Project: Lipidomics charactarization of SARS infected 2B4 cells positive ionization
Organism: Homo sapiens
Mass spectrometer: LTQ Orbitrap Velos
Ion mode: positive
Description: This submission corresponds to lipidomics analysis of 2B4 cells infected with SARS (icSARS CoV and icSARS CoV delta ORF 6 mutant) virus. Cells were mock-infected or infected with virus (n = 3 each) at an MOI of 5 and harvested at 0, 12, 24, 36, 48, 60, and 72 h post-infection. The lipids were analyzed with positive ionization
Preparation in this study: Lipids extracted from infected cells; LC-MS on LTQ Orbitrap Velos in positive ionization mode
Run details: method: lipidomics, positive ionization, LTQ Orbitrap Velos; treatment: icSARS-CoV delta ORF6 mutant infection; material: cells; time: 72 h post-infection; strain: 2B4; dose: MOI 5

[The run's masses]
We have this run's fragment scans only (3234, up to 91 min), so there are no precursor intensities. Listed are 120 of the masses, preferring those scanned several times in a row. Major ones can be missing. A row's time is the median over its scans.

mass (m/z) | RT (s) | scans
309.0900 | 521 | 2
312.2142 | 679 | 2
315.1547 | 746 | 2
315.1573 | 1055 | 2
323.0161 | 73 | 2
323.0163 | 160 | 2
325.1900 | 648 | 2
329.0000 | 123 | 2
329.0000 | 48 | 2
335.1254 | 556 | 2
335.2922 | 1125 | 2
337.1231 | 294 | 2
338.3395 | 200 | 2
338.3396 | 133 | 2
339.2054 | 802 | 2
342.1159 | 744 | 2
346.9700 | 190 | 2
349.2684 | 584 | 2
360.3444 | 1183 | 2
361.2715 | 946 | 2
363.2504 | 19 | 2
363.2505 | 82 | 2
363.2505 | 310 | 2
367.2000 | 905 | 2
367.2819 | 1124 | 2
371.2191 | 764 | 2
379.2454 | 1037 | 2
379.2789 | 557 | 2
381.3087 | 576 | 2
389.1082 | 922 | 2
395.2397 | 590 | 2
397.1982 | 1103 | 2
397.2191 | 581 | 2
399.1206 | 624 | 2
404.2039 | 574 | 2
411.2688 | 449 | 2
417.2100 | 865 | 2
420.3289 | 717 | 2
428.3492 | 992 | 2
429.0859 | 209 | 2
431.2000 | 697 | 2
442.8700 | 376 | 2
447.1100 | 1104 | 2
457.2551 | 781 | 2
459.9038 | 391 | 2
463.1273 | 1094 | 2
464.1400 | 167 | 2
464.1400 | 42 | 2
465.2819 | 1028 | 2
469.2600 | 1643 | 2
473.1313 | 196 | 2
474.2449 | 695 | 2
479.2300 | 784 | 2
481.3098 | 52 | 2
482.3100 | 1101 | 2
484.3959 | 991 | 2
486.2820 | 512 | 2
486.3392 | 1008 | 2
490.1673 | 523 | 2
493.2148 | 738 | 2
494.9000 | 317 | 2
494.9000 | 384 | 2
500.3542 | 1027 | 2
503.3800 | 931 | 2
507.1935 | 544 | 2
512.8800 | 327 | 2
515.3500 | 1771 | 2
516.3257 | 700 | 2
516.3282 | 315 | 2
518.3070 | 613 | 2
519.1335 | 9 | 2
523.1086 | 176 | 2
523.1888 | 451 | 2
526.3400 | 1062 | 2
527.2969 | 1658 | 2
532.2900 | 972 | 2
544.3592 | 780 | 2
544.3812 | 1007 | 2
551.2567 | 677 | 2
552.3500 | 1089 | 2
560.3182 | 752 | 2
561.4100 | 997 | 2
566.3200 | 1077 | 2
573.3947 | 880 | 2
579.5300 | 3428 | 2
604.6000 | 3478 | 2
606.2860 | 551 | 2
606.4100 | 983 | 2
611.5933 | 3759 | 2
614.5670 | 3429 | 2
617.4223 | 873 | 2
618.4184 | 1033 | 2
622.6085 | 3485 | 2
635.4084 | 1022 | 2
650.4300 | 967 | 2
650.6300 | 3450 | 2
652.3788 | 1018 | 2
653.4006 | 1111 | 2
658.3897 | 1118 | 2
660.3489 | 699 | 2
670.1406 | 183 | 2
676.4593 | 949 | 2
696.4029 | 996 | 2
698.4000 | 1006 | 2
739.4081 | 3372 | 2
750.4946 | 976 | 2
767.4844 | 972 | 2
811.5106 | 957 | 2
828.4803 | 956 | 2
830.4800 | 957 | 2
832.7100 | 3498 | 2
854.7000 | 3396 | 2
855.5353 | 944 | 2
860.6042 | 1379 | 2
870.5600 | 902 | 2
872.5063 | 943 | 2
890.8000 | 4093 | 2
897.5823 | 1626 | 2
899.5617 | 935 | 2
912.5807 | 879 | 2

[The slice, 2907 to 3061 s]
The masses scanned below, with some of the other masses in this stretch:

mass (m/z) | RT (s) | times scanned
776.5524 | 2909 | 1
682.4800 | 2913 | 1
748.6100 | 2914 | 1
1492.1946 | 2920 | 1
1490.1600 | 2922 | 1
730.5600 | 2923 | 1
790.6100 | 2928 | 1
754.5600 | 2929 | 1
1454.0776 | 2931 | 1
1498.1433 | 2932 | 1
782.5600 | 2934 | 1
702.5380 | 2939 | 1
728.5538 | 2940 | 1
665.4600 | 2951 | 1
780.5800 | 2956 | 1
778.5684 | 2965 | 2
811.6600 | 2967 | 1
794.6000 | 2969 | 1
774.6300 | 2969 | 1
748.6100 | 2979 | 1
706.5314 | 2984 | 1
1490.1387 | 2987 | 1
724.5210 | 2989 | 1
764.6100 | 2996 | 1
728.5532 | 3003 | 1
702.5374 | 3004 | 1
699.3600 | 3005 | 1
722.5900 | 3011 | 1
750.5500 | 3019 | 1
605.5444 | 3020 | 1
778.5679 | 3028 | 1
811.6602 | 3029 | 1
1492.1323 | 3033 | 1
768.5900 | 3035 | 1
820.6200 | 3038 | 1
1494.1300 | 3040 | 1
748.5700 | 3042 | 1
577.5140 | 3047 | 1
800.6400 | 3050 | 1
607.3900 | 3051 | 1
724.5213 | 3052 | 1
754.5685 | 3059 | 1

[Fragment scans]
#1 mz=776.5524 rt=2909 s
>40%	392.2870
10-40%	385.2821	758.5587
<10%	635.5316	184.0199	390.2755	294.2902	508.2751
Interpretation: Ion formula probably C45H79NO7P+. This scan alone may not settle the call.
Annotated peaks: 385.2821 C22H42O3P+; 392.2870 C20H43NO4P+

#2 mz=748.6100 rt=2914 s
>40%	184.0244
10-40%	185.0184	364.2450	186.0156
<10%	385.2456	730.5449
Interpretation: Candidate ion formulas, none certain: C42H87NO7P+ 0.18. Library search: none.

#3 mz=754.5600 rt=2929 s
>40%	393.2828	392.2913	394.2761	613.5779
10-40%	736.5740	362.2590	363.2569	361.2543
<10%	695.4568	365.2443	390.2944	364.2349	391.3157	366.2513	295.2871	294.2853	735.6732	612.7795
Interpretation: Candidate ion formulas, none certain: C46H76NO7+ 0.10. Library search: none.

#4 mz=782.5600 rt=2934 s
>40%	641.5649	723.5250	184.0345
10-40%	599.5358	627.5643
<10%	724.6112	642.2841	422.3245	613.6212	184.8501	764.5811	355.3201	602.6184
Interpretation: Ion formula probably C44H81NO8P+. This scan alone may not settle the call.
Annotated peaks: 184.0345 C4H11NO5P+; 723.5250 C42H76O7P+ loss of C2H5NO

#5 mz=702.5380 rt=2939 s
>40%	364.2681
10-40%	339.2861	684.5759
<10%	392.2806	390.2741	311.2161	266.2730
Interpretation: Ion formula probably C39H77NO7P+. This scan alone may not settle the call.

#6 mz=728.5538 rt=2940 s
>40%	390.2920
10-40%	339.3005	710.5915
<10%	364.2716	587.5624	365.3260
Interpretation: Tentatively the lipid PE O-36:3 (C41H78NO7P, [M+H]+). This scan alone may not settle the call.
Annotated peaks: 339.3005 C25H39+

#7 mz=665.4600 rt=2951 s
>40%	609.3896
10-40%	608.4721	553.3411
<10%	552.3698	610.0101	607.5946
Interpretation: Ion formula probably C42H64O4P+. The selected precursor is its M+2 isotope peak.

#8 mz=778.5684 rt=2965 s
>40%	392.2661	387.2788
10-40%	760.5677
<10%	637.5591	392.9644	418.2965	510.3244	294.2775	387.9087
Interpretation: Composition C45H81NO7P+; not identified further. This scan alone may not settle the call.
Annotated peaks: 760.5677 C45H79NO6P+ loss of H2O

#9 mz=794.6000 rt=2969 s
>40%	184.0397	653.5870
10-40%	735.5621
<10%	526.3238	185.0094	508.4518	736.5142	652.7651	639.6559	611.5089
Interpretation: Ion formula probably C46H85NO7P+.
Annotated peaks: 184.0397 C11H6NO2+; 526.3238 C28H49NO6P+; 653.5870 C44H77O3+ loss of C2H8NO4P; 735.5621 C44H80O6P+ loss of C2H5NO

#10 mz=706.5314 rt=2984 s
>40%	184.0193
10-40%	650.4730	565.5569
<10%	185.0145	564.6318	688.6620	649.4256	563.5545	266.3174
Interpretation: Precursor loses C4H8 to 650.4730. Candidate ion formulas, none certain: C38H77NO8P+ 0.19. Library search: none.

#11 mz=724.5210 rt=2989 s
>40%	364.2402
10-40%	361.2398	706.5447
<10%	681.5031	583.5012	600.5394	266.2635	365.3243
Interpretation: Ion formula probably C41H75NO7P+. This scan alone may not settle the call.

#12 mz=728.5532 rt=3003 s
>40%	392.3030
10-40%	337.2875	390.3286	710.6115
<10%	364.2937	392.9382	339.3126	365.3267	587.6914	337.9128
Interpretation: Ion formula probably C41H79NO7P+. Likely class: Glycerophospholipids. This scan alone may not settle the call.
Annotated peaks: 364.2937 C19H43NO3P+

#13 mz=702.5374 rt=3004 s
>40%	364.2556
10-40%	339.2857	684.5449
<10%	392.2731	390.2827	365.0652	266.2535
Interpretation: Composition C39H77NO7P+; not identified further. Likely class: Glycerophospholipids.
Annotated peaks: 339.2857 C21H39O3+; 364.2556 C18H39NO4P+

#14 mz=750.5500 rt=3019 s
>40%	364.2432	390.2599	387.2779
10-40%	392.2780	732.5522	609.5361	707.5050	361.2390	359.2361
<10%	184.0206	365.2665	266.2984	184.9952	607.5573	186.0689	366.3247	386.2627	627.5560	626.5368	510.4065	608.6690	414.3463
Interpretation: Precursor loses C2H8NO4P to 609.5361. Candidate ion formulas, none certain: C43H76NO9+ 0.27. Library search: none.

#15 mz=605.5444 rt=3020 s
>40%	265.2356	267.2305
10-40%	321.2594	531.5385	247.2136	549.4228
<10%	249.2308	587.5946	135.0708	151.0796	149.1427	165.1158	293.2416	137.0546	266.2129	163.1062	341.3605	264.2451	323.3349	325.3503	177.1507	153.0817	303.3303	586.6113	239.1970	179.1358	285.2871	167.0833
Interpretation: Ion formula probably C39H73O4+. This scan alone may not settle the call.

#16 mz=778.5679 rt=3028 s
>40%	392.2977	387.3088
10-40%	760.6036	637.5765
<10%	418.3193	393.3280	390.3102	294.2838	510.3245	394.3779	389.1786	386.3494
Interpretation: Ion formula probably C45H81NO7P+.

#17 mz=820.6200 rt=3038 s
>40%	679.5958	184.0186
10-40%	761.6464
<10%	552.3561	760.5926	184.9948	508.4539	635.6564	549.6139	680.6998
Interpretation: Ion formula probably C48H87NO7P+.

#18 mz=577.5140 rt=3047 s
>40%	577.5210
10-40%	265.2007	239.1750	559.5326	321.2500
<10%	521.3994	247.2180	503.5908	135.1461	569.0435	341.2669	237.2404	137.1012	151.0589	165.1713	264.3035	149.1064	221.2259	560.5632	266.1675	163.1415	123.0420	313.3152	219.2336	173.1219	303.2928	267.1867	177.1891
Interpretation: Ion formula probably C37H69O4+. This scan alone may not settle the call.

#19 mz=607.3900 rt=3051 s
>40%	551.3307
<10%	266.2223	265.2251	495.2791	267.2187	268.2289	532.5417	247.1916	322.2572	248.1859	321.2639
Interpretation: Likely formula C38H55O4P ([M+H]+, ion C38H56O4P+). This scan alone may not settle the call.
Possible structures for C38H55O4P [M+H]+ (probability): CC(C)(C)c1ccc(OP(=O)(Oc2ccc(C(C)(C)C)cc2C(C)(C)C)Oc2ccc(C(C)(C)C)cc2C(C)(C)C)cc1 (in silico) (11%); (2-tert-butylphenyl) bis(2,4-ditert-butylphenyl) phosphate, CC(C)(C)c1ccc(OP(=O)(Oc2ccccc2C(C)(C)C)Oc2ccc(C(C)(C)C)cc2C(C)(C)C)c(C(C)(C)C)c1 (5%); not listed (84%)
Annotated peaks: 551.3307 C34H48O4P+ loss of C4H8

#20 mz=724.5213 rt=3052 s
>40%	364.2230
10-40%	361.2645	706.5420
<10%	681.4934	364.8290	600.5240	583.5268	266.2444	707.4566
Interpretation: Ion formula probably C41H75NO7P+. This scan alone may not settle the call.

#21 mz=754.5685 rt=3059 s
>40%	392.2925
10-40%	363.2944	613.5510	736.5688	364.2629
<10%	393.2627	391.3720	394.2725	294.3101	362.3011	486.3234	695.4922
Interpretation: Likely the lipid PE O-38:4 (C43H80NO7P, [M+H]+).
Annotated peaks: 613.5510 C41H73O3+ loss of C2H8NO4P; 736.5688 C43H79NO6P+ loss of H2O

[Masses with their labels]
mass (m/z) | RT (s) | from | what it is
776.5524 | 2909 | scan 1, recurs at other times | tentatively C45H79NO7P+ (perhaps background, or a peak's tail)
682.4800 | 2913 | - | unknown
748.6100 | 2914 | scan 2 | unknown
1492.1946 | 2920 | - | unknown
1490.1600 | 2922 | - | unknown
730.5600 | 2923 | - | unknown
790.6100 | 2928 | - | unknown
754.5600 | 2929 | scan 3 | unknown
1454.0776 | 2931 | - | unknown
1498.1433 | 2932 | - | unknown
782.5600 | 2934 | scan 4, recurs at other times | tentatively C44H81NO8P+ (perhaps background, or a peak's tail)
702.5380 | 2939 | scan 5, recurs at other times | tentatively C39H77NO7P+ (perhaps background, or a peak's tail)
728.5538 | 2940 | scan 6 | tentatively PE O-36:3, C41H78NO7P [M+H]+
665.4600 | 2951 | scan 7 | perhaps an isotope peak of C42H64O4P+
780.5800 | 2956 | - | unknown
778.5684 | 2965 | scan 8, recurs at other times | probably C45H81NO7P+ (perhaps background, or a peak's tail)
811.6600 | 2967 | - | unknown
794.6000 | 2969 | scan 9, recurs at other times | tentatively C46H85NO7P+ (perhaps background, or a peak's tail)
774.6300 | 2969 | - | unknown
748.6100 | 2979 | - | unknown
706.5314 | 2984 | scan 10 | unknown
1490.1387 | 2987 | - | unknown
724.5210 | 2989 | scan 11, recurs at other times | tentatively C41H75NO7P+ (perhaps background, or a peak's tail)
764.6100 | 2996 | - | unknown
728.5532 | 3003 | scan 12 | tentatively C41H79NO7P+
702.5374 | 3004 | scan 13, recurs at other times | C39H77NO7P+ (perhaps background, or a peak's tail)
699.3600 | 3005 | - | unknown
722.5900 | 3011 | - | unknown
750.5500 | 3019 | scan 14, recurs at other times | unknown (perhaps background, or a peak's tail)
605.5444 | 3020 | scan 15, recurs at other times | tentatively C39H73O4+ (perhaps background, or a peak's tail)
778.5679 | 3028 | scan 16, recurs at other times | tentatively C45H81NO7P+ (perhaps background, or a peak's tail)
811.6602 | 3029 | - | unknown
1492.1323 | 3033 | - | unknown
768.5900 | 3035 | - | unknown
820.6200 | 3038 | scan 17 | tentatively C48H87NO7P+
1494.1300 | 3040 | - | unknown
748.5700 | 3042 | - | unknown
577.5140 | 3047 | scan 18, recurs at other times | tentatively C37H69O4+ (perhaps background, or a peak's tail)
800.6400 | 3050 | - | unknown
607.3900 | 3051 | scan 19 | probably C38H55O4P [M+H]+
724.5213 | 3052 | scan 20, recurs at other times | tentatively C41H75NO7P+ (perhaps background, or a peak's tail)
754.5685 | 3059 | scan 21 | likely PE O-38:4, C43H80NO7P [M+H]+